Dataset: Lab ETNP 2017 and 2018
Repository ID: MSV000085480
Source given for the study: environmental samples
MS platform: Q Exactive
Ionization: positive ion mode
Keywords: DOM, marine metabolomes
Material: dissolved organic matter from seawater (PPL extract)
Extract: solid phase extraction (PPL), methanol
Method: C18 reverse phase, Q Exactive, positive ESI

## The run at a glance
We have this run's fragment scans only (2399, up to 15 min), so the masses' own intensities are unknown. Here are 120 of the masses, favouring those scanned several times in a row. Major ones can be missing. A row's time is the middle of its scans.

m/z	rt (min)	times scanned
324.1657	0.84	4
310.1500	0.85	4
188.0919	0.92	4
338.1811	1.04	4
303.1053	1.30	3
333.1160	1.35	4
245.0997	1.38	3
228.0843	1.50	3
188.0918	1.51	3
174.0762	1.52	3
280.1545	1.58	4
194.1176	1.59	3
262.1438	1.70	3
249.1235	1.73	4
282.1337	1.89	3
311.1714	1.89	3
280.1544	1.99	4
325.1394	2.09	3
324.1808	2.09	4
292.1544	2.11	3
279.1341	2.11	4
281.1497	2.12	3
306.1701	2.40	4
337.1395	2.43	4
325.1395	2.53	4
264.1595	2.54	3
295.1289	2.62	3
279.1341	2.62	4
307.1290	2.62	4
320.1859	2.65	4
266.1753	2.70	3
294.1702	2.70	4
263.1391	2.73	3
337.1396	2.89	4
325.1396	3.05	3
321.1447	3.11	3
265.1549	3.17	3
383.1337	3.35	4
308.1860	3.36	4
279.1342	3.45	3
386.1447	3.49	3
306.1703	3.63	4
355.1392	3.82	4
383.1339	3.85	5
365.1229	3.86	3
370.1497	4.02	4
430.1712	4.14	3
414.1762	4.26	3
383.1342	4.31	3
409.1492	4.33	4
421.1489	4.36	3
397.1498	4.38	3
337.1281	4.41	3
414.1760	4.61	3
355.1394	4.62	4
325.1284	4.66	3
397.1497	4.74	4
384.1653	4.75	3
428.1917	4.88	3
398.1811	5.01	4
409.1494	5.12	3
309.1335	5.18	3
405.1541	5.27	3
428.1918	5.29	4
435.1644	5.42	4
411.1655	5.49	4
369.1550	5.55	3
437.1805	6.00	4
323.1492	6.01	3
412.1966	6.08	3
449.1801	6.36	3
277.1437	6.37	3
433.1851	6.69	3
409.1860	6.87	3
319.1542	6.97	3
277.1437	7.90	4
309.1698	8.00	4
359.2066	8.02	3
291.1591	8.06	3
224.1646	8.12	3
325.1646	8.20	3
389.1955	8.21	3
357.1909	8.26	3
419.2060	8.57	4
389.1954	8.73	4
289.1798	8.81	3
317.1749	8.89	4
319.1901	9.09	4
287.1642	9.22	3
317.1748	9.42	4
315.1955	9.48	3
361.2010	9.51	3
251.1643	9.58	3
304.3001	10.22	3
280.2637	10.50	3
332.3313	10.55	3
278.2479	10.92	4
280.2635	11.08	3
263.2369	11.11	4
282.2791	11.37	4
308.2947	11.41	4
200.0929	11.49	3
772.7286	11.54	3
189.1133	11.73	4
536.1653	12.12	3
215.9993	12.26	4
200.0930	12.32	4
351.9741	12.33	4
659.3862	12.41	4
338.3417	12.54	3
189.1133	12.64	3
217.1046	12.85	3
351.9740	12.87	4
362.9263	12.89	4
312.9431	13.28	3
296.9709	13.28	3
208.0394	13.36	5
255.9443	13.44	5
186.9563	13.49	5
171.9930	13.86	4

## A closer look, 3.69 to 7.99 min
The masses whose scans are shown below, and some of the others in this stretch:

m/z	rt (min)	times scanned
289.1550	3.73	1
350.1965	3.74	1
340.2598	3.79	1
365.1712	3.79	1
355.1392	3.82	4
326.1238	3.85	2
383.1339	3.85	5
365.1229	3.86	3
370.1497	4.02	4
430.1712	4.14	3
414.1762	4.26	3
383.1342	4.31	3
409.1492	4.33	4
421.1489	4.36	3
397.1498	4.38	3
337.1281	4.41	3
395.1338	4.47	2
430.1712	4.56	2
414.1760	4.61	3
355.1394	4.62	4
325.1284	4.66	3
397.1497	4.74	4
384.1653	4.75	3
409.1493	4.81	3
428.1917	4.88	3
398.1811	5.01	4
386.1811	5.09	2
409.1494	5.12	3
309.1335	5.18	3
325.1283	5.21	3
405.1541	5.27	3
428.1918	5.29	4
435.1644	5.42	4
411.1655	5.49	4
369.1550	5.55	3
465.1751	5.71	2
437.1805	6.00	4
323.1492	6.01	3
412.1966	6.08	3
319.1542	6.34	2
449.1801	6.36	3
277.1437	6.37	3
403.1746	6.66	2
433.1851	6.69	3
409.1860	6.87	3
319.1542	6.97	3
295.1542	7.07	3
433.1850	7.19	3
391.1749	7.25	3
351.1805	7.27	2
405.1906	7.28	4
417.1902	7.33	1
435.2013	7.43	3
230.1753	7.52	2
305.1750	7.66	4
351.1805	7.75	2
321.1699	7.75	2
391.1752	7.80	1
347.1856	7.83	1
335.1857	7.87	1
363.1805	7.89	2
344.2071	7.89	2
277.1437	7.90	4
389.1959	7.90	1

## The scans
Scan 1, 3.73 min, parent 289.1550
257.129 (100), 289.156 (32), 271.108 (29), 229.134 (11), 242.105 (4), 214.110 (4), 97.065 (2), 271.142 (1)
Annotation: [M+H]+ of C16H20N2O3; best candidate, uncertain: COC(=O)c1ccc(C)cc1C1=NC(C)(C(C)C)C(=O)N1.
Fragment ions:
- m/z 229.134 C14H17N2O+
- m/z 257.129 C15H17N2O2+
- m/z 289.156 precursor
Possible structures for C16H20N2O3 [M+H]+ (probability):
- COC(=O)c1ccc(C)cc1C1=NC(C)(C(C)C)C(=O)N1 (62%)
- Imazamethabenz methyl (meta), COC(=O)c1cc(C)ccc1C1=NC(C)(C(C)C)C(=O)N1 (16%)
- Rollipyrrole, C=CC1=C(C)C(=O)NC1(C=C1NC(=O)C(CC)=C1C)OC (6%)
- CCC1=C(C)C(=O)NC1=Cc1[nH]c(C)c(C(=O)OC)c1C (4%)
- something else (12%)

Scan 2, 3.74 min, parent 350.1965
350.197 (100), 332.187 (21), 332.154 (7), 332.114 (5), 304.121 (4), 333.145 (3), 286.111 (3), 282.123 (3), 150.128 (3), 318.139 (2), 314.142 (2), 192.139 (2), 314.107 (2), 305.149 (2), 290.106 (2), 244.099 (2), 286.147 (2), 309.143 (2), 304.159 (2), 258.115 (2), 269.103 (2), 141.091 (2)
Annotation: Losses from the precursor: H2O to 332.187. By mass alone: 150.128 C10H16N+, 141.091 C8H13O2+.

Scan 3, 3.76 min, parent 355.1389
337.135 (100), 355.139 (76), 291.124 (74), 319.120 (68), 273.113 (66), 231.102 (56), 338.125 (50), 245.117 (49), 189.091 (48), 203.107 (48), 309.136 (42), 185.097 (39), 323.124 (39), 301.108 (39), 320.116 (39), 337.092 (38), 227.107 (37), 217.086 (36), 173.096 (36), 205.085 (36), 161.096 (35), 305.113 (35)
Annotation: C17H23O8+; most likely C17H22O8 as [M+H]+. No structure assigned.
Fragment ions:
- m/z 161.096 C11H13O+
- m/z 173.096 C12H13O+
- m/z 185.097 C13H13O+
- m/z 189.091 C12H13O2+
- m/z 203.107 C13H15O2+
- m/z 205.085 C12H13O3+
- m/z 217.086 C13H13O3+
- m/z 227.107 C15H15O2+
- m/z 231.102 C14H15O3+
- m/z 245.117 C15H17O3+
- m/z 273.113 C16H17O4+
- m/z 291.124 C16H19O5+
- m/z 301.108 C17H17O5+
- m/z 355.139 precursor

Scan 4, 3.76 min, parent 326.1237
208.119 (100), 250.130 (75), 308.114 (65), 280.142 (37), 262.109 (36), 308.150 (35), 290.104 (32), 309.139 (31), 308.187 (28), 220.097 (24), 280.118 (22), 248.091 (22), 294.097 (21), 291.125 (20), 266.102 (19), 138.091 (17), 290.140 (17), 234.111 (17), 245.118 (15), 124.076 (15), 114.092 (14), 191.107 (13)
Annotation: C15H20NO7+; most likely C15H19NO7 as [M+H]+. No structure assigned.

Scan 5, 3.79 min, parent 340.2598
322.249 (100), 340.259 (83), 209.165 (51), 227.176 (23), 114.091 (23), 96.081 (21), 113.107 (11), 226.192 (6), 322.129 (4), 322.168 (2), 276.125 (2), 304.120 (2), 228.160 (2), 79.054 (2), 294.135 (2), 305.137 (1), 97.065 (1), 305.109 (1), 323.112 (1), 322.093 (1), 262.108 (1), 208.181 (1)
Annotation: [M+H]+ of C18H33N3O3; best candidate, uncertain: O=C1CCCCCNC(=O)CCCCCNC(=O)CCCCCN1. Likely class: Lactams.
Fragment ions:
- m/z 96.081 C6H10N+
- m/z 113.107 C6H13N2+
- m/z 114.091 C6H12NO+
- m/z 209.165 C12H21N2O+
- m/z 226.192 C12H24N3O+
- m/z 227.176 C12H23N2O2+
- m/z 322.249 C18H32N3O2+
- m/z 340.259 precursor
Possible structures (probability):
- O=C1CCCCCNC(=O)CCCCCNC(=O)CCCCCN1 as [M+H]+ (69%)
- 6-[6-(6-aminohexanoylamino)hexanoylamino]hexanoic acid, NCCCCCC(=O)NCCCCCC(=O)NCCCCCC(=O)O as [M+H-H2O]+ (3%)
- something else (28%)

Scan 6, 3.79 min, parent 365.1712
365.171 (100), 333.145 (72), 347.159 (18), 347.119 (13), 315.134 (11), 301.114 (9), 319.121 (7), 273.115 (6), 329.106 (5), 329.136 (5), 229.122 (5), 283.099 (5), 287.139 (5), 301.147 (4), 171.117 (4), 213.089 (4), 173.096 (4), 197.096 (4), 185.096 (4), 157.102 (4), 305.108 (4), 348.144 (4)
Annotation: Best ion formula, uncertain: C18H25N2O6+. This spectrum alone may not be enough to confirm it.
Fragment ions:
- m/z 157.102 C12H13+
- m/z 171.117 C13H15+
- m/z 173.096 C12H13O+
- m/z 185.096 C13H13O+
- m/z 197.096 C14H13O+
- m/z 229.122 C15H17O2+
- m/z 287.139 C16H19N2O3+
- m/z 315.134 C17H19N2O4+
- m/z 333.145 C17H21N2O5+
- m/z 347.159 C18H23N2O5+
- m/z 348.144 C18H22NO6+
- m/z 365.171 precursor

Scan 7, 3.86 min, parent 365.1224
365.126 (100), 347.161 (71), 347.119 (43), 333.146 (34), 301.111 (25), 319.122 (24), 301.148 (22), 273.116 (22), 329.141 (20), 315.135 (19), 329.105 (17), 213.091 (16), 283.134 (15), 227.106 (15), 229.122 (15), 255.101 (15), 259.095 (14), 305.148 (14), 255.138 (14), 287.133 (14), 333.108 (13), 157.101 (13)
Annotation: By mass alone: 157.101 C12H13+.

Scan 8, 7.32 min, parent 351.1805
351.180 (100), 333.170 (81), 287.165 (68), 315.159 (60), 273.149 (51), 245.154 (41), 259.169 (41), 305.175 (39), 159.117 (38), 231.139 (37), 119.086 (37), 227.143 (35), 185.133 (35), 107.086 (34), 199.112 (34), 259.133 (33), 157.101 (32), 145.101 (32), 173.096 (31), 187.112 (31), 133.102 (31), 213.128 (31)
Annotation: C19H27O6+; most likely C19H26O6 as [M+H]+. No structure assigned.
Fragment ions:
- m/z 107.086 C8H11+
- m/z 119.086 C9H11+
- m/z 133.102 C10H13+
- m/z 145.101 C11H13+
- m/z 157.101 C12H13+
- m/z 159.117 C12H15+
- m/z 173.096 C12H13O+
- m/z 185.133 C14H17+
- m/z 187.112 C13H15O+
- m/z 199.112 C14H15O+
- m/z 213.128 C15H17O+
- m/z 227.143 C16H19O+
- m/z 231.139 C15H19O2+
- m/z 245.154 C16H21O2+
- m/z 259.133 C16H19O3+
- m/z 259.169 C17H23O2+
- m/z 273.149 C17H21O3+
- m/z 287.165 C18H23O3+
- m/z 305.175 C18H25O4+
- m/z 315.159 C19H23O4+
- m/z 333.170 C19H25O5+
- m/z 351.180 precursor

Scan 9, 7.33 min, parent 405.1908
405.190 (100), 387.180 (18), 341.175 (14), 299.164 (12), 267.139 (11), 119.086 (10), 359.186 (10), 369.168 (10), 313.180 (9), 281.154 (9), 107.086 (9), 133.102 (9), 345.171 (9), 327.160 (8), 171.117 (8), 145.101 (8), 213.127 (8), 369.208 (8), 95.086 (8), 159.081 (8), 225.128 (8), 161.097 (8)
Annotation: Ion formula C22H29O7+; adduct and structure open.
Fragment ions:
- m/z 95.086 C7H11+
- m/z 107.086 C8H11+
- m/z 119.086 C9H11+
- m/z 133.102 C10H13+
- m/z 145.101 C11H13+
- m/z 159.081 C11H11O+
- m/z 161.097 C11H13O+
- m/z 171.117 C13H15+
- m/z 213.127 C15H17O+
- m/z 225.128 C16H17O+
- m/z 267.139 C18H19O2+
- m/z 281.154 C19H21O2+
- m/z 299.164 C19H23O3+
- m/z 313.180 C20H25O3+
- m/z 327.160 C20H23O4+
- m/z 341.175 C21H25O4+
- m/z 345.171 C20H25O5+
- m/z 359.186 C21H27O5+
- m/z 387.180 C22H27O6+
- m/z 405.190 precursor

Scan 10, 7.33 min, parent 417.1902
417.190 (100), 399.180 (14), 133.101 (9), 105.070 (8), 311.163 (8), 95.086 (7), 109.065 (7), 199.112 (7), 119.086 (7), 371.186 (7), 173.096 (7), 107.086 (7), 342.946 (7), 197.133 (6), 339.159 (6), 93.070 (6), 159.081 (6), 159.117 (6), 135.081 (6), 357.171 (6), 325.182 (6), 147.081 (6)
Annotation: Best ion formula, uncertain: C23H29O7+.
Fragment ions:
- m/z 93.070 C7H9+
- m/z 95.086 C7H11+
- m/z 105.070 C8H9+
- m/z 107.086 C8H11+
- m/z 109.065 C7H9O+
- m/z 119.086 C9H11+
- m/z 133.101 C10H13+
- m/z 135.081 C9H11O+
- m/z 147.081 C10H11O+
- m/z 159.081 C11H11O+
- m/z 159.117 C12H15+
- m/z 173.096 C12H13O+
- m/z 197.133 C15H17+
- m/z 199.112 C14H15O+
- m/z 311.163 C20H23O3+
- m/z 339.159 C21H23O4+
- m/z 357.171 C21H25O5+
- m/z 371.186 C22H27O5+
- m/z 399.180 C23H27O6+
- m/z 417.190 precursor

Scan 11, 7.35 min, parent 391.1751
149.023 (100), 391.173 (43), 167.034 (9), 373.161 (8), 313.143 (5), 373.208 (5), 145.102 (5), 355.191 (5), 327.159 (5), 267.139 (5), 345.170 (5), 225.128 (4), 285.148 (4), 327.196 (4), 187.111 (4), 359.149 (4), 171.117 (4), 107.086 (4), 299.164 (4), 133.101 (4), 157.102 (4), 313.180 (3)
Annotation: Ion formula C21H27O7+; adduct and structure open.
Fragment ions:
- m/z 145.102 C11H13+
- m/z 149.023 C8H5O3+
- m/z 167.034 C8H7O4+
- m/z 225.128 C16H17O+
- m/z 267.139 C18H19O2+
- m/z 285.148 C18H21O3+
- m/z 313.143 C19H21O4+
- m/z 327.159 C20H23O4+
- m/z 345.170 C20H25O5+
- m/z 391.173 precursor

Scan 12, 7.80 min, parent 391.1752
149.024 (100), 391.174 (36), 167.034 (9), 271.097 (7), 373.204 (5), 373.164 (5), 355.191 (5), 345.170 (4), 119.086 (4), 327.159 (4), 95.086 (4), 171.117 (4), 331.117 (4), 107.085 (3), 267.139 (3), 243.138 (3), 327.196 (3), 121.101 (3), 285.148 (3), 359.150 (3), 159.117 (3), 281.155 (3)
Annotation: C21H27O7+; most likely C21H26O7 as [M+H]+. No structure assigned.
Fragment ions:
- m/z 149.024 C8H5O3+
- m/z 167.034 C8H7O4+
- m/z 271.097 C16H15O4+
- m/z 345.170 C20H25O5+
- m/z 373.164 C21H25O6+
- m/z 391.174 precursor

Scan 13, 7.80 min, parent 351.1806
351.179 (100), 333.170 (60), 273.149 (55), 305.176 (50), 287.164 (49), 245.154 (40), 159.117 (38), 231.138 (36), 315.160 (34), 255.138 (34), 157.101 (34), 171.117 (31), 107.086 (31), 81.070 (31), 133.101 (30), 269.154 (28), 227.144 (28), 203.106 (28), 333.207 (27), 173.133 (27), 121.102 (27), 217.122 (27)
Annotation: C19H27O6+; most likely C19H26O6 as [M+H]+. No structure assigned.
Fragment ions:
- m/z 81.070 C6H9+
- m/z 107.086 C8H11+
- m/z 121.102 C9H13+
- m/z 133.101 C10H13+
- m/z 157.101 C12H13+
- m/z 159.117 C12H15+
- m/z 171.117 C13H15+
- m/z 173.133 C13H17+
- m/z 203.106 C13H15O2+
- m/z 217.122 C14H17O2+
- m/z 231.138 C15H19O2+
- m/z 245.154 C16H21O2+
- m/z 255.138 C17H19O2+
- m/z 269.154 C18H21O2+
- m/z 273.149 C17H21O3+
- m/z 287.164 C18H23O3+
- m/z 305.176 C18H25O4+
- m/z 315.160 C19H23O4+
- m/z 333.170 C19H25O5+
- m/z 351.179 precursor

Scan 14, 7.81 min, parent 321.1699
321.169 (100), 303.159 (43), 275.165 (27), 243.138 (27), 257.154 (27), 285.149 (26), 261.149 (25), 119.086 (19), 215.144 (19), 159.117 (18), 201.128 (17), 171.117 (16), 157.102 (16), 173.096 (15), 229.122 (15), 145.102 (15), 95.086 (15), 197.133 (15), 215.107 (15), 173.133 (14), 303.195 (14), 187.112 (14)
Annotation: Ion formula C18H25O5+; adduct and structure open.
Fragment ions:
- m/z 95.086 C7H11+
- m/z 119.086 C9H11+
- m/z 145.102 C11H13+
- m/z 157.102 C12H13+
- m/z 159.117 C12H15+
- m/z 171.117 C13H15+
- m/z 173.096 C12H13O+
- m/z 173.133 C13H17+
- m/z 187.112 C13H15O+
- m/z 197.133 C15H17+
- m/z 201.128 C14H17O+
- m/z 215.107 C14H15O2+
- m/z 215.144 C15H19O+
- m/z 229.122 C15H17O2+
- m/z 243.138 C16H19O2+
- m/z 257.154 C17H21O2+
- m/z 261.149 C16H21O3+
- m/z 275.165 C17H23O3+
- m/z 285.149 C18H21O3+
- m/z 303.159 C18H23O4+
- m/z 321.169 precursor

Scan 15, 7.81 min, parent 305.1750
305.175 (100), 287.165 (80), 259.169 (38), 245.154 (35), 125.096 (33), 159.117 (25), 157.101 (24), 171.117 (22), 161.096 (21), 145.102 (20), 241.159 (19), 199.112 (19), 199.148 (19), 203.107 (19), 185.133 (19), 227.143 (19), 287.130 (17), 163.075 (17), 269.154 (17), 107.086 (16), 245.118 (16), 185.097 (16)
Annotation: Ion formula C18H25O4+; adduct and structure open.
Fragment ions:
- m/z 107.086 C8H11+
- m/z 125.096 C8H13O+
- m/z 145.102 C11H13+
- m/z 157.101 C12H13+
- m/z 159.117 C12H15+
- m/z 161.096 C11H13O+
- m/z 163.075 C10H11O2+
- m/z 171.117 C13H15+
- m/z 185.097 C13H13O+
- m/z 185.133 C14H17+
- m/z 199.112 C14H15O+
- m/z 199.148 C15H19+
- m/z 203.107 C13H15O2+
- m/z 227.143 C16H19O+
- m/z 241.159 C17H21O+
- m/z 245.118 C15H17O3+
- m/z 245.154 C16H21O2+
- m/z 259.169 C17H23O2+
- m/z 269.154 C18H21O2+
- m/z 287.165 C18H23O3+
- m/z 305.175 precursor

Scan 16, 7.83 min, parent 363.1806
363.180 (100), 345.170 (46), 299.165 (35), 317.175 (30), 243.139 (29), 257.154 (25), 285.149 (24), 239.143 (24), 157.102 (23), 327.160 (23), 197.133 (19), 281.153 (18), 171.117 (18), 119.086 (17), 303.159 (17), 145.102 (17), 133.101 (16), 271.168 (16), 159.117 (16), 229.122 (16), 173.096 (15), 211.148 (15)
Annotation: C20H27O6+; most likely C20H26O6 as [M+H]+. No structure assigned.
Fragment ions:
- m/z 119.086 C9H11+
- m/z 133.101 C10H13+
- m/z 145.102 C11H13+
- m/z 157.102 C12H13+
- m/z 159.117 C12H15+
- m/z 171.117 C13H15+
- m/z 173.096 C12H13O+
- m/z 197.133 C15H17+
- m/z 211.148 C16H19+
- m/z 229.122 C15H17O2+
- m/z 239.143 C17H19O+
- m/z 243.139 C16H19O2+
- m/z 257.154 C17H21O2+
- m/z 271.168 C18H23O2+
- m/z 281.153 C19H21O2+
- m/z 285.149 C18H21O3+
- m/z 299.165 C19H23O3+
- m/z 303.159 C18H23O4+
- m/z 317.175 C19H25O4+
- m/z 327.160 C20H23O4+
- m/z 345.170 C20H25O5+
- m/z 363.180 precursor

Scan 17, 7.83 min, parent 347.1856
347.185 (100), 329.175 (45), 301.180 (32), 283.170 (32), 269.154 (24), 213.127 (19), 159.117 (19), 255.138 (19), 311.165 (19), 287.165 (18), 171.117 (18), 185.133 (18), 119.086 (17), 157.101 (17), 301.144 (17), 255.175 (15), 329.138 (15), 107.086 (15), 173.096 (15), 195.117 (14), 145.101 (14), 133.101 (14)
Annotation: Ion formula C20H27O5+; adduct and structure open.
Fragment ions:
- m/z 107.086 C8H11+
- m/z 119.086 C9H11+
- m/z 133.101 C10H13+
- m/z 145.101 C11H13+
- m/z 157.101 C12H13+
- m/z 159.117 C12H15+
- m/z 171.117 C13H15+
- m/z 173.096 C12H13O+
- m/z 185.133 C14H17+
- m/z 195.117 C15H15+
- m/z 213.127 C15H17O+
- m/z 255.138 C17H19O2+
- m/z 255.175 C18H23O+
- m/z 269.154 C18H21O2+
- m/z 283.170 C19H23O2+
- m/z 287.165 C18H23O3+
- m/z 301.144 C18H21O4+
- m/z 301.180 C19H25O3+
- m/z 311.165 C20H23O3+
- m/z 329.175 C20H25O4+
- m/z 347.185 precursor

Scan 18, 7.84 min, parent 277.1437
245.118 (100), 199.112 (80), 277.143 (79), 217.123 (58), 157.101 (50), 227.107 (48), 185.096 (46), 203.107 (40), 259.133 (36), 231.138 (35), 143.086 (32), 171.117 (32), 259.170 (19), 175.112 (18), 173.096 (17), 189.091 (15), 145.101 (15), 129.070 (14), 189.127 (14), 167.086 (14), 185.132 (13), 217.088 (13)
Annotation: Ion formula C16H21O4+; adduct and structure open.
Fragment ions:
- m/z 129.070 C10H9+
- m/z 143.086 C11H11+
- m/z 145.101 C11H13+
- m/z 157.101 C12H13+
- m/z 167.086 C13H11+
- m/z 171.117 C13H15+
- m/z 173.096 C12H13O+
- m/z 175.112 C12H15O+
- m/z 185.096 C13H13O+
- m/z 185.132 C14H17+
- m/z 189.091 C12H13O2+
- m/z 189.127 C13H17O+
- m/z 199.112 C14H15O+
- m/z 203.107 C13H15O2+
- m/z 217.123 C14H17O2+
- m/z 227.107 C15H15O2+
- m/z 231.138 C15H19O2+
- m/z 245.118 C15H17O3+
- m/z 259.133 C16H19O3+
- m/z 277.143 precursor

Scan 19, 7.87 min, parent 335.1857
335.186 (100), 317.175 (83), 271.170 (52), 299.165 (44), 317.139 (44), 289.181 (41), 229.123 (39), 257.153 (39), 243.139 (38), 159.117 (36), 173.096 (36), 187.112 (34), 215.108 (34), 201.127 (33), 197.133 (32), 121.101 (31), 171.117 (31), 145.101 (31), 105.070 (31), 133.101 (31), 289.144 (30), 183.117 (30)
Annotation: Ion formula C19H27O5+; adduct and structure open.
Fragment ions:
- m/z 105.070 C8H9+
- m/z 121.101 C9H13+
- m/z 133.101 C10H13+
- m/z 145.101 C11H13+
- m/z 159.117 C12H15+
- m/z 171.117 C13H15+
- m/z 173.096 C12H13O+
- m/z 183.117 C14H15+
- m/z 187.112 C13H15O+
- m/z 197.133 C15H17+
- m/z 201.127 C14H17O+
- m/z 215.108 C14H15O2+
- m/z 229.123 C15H17O2+
- m/z 243.139 C16H19O2+
- m/z 257.153 C17H21O2+
- m/z 271.170 C18H23O2+
- m/z 289.144 C17H21O4+
- m/z 289.181 C18H25O3+
- m/z 299.165 C19H23O3+
- m/z 317.175 C19H25O4+
- m/z 335.186 precursor

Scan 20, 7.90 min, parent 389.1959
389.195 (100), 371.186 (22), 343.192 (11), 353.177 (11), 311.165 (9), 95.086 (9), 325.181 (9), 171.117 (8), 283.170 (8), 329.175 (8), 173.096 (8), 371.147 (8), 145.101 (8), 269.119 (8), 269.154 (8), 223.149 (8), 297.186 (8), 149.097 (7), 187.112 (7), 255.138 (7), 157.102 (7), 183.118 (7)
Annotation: Ion formula C22H29O6+; adduct and structure open.
Fragment ions:
- m/z 95.086 C7H11+
- m/z 145.101 C11H13+
- m/z 149.097 C10H13O+
- m/z 157.102 C12H13+
- m/z 171.117 C13H15+
- m/z 173.096 C12H13O+
- m/z 187.112 C13H15O+
- m/z 223.149 C17H19+
- m/z 255.138 C17H19O2+
- m/z 269.119 C17H17O3+
- m/z 269.154 C18H21O2+
- m/z 283.170 C19H23O2+
- m/z 297.186 C20H25O2+
- m/z 311.165 C20H23O3+
- m/z 325.181 C21H25O3+
- m/z 329.175 C20H25O4+
- m/z 371.186 C22H27O5+
- m/z 389.195 precursor
Possible structures for C22H28O6 [M+H]+ (probability):
- Quassin, COC1=CC(C)C2CC3OC(=O)CC4C(C)=C(OC)C(=O)C(C2(C)C1=O)C34C (16%)
- COC1=CC(C)C2CC3OC(=O)C=C4C(C)C5OCOC5C(C43C)C2(C)C1=O (5%)
- something else (79%)

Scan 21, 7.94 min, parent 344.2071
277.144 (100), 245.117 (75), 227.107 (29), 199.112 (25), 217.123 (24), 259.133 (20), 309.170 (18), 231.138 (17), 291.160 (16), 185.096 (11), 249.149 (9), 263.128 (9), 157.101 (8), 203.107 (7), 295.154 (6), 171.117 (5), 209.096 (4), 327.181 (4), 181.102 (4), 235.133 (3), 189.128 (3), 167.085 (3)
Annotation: C17H30NO6+; most likely C17H26O6 as [M+NH4]+. No structure assigned.
Fragment ions:
- m/z 157.101 C12H13+
- m/z 171.117 C13H15+
- m/z 185.096 C13H13O+
- m/z 199.112 C14H15O+
- m/z 217.123 C14H17O2+
- m/z 227.107 C15H15O2+
- m/z 231.138 C15H19O2+
- m/z 245.117 C15H17O3+
- m/z 249.149 C15H21O3+
- m/z 259.133 C16H19O3+
- m/z 263.128 C15H19O4+
- m/z 277.144 C16H21O4+
- m/z 291.160 C17H23O4+
- m/z 295.154 C16H23O5+
- m/z 309.170 C17H25O5+

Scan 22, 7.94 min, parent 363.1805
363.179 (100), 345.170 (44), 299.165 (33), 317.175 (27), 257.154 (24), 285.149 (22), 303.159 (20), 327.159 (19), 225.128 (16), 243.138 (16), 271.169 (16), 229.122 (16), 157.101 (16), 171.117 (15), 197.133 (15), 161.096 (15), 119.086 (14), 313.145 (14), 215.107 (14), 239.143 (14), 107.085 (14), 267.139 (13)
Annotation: C20H27O6+; most likely C20H26O6 as [M+H]+. No structure assigned.
Fragment ions:
- m/z 107.085 C8H11+
- m/z 119.086 C9H11+
- m/z 157.101 C12H13+
- m/z 161.096 C11H13O+
- m/z 171.117 C13H15+
- m/z 197.133 C15H17+
- m/z 215.107 C14H15O2+
- m/z 225.128 C16H17O+
- m/z 229.122 C15H17O2+
- m/z 239.143 C17H19O+
- m/z 243.138 C16H19O2+
- m/z 257.154 C17H21O2+
- m/z 271.169 C18H23O2+
- m/z 285.149 C18H21O3+
- m/z 299.165 C19H23O3+
- m/z 303.159 C18H23O4+
- m/z 313.145 C19H21O4+
- m/z 317.175 C19H25O4+
- m/z 327.159 C20H23O4+
- m/z 345.170 C20H25O5+
- m/z 363.179 precursor

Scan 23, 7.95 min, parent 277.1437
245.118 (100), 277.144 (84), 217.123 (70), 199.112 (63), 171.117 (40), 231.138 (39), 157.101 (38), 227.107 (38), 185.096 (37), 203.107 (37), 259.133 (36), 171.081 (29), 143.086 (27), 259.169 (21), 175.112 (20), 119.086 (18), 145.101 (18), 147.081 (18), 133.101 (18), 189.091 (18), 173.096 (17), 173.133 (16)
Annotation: Ion formula C16H21O4+; adduct and structure open.
Fragment ions:
- m/z 119.086 C9H11+
- m/z 133.101 C10H13+
- m/z 143.086 C11H11+
- m/z 145.101 C11H13+
- m/z 147.081 C10H11O+
- m/z 157.101 C12H13+
- m/z 171.081 C12H11O+
- m/z 171.117 C13H15+
- m/z 173.096 C12H13O+
- m/z 173.133 C13H17+
- m/z 175.112 C12H15O+
- m/z 185.096 C13H13O+
- m/z 189.091 C12H13O2+
- m/z 199.112 C14H15O+
- m/z 203.107 C13H15O2+
- m/z 217.123 C14H17O2+
- m/z 227.107 C15H15O2+
- m/z 231.138 C15H19O2+
- m/z 245.118 C15H17O3+
- m/z 259.133 C16H19O3+
- m/z 277.144 precursor

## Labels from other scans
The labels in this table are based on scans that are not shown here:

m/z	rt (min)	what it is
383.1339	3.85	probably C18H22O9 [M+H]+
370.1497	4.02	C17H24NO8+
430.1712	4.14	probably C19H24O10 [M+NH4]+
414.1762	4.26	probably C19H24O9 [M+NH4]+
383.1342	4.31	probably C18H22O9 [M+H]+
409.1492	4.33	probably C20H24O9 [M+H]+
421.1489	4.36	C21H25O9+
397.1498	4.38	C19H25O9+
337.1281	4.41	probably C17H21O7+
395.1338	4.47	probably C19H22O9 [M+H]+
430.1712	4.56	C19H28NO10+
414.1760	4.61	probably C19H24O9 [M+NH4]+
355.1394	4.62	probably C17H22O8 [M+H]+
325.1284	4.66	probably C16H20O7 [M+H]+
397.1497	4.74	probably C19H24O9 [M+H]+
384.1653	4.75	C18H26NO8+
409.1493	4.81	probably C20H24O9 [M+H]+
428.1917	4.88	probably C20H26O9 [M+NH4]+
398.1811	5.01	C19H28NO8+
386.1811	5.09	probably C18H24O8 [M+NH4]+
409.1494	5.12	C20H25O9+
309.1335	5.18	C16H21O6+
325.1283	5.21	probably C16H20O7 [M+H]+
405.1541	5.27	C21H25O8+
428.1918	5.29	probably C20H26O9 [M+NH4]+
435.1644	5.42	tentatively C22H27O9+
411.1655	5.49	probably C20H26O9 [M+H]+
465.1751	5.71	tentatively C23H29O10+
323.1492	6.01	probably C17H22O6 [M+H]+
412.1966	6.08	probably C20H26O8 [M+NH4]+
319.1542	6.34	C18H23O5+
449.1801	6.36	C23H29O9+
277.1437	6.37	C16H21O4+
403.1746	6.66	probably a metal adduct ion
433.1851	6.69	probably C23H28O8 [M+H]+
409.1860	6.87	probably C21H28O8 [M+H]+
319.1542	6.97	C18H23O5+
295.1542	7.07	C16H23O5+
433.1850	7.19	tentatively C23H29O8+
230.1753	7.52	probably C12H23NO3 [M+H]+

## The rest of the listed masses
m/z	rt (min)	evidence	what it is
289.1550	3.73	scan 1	tentatively COC(=O)c1ccc(C)cc1C1=NC(C)(C(C)C)C(=O)N1, C16H20N2O3 [M+H]+
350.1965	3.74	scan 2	unlabelled
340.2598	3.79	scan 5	tentatively O=C1CCCCCNC(=O)CCCCCNC(=O)CCCCCN1, C18H33N3O3 [M+H]+, usually a lab contaminant
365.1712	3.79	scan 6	tentatively C18H25N2O6+
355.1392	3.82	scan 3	probably C17H22O8 [M+H]+
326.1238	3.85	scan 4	probably C15H19NO7 [M+H]+
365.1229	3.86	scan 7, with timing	probably [M+H-H2O]+ of the molecule that gives 383.1339 (C18H22O9)
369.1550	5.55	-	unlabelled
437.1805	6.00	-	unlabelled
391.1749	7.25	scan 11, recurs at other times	C21H27O7+ (perhaps background, or a peak's tail)
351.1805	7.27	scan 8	probably C19H26O6 [M+H]+
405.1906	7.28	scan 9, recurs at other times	C22H29O7+ (perhaps background, or a peak's tail)
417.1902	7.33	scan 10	tentatively C23H29O7+
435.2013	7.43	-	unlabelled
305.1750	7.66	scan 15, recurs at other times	C18H25O4+ (perhaps background, or a peak's tail)
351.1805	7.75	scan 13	probably C19H26O6 [M+H]+
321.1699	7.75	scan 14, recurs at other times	C18H25O5+ (perhaps background, or a peak's tail)
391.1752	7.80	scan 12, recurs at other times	probably C21H26O7 [M+H]+ (perhaps background, or a peak's tail)
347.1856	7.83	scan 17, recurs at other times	C20H27O5+ (perhaps background, or a peak's tail)
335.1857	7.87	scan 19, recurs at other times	C19H27O5+ (perhaps background, or a peak's tail)
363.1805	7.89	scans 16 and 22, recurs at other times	probably C20H26O6 [M+H]+ (perhaps background, or a peak's tail)
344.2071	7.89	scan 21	probably C17H26O6 [M+NH4]+
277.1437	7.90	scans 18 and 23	C16H21O4+
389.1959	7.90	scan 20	C22H29O6+

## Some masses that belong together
- At 3.85 min, 2 masses probably come from one molecule, C18H22O9: 383.1339 [M+H]+ and 365.1229 [M+H-H2O]+.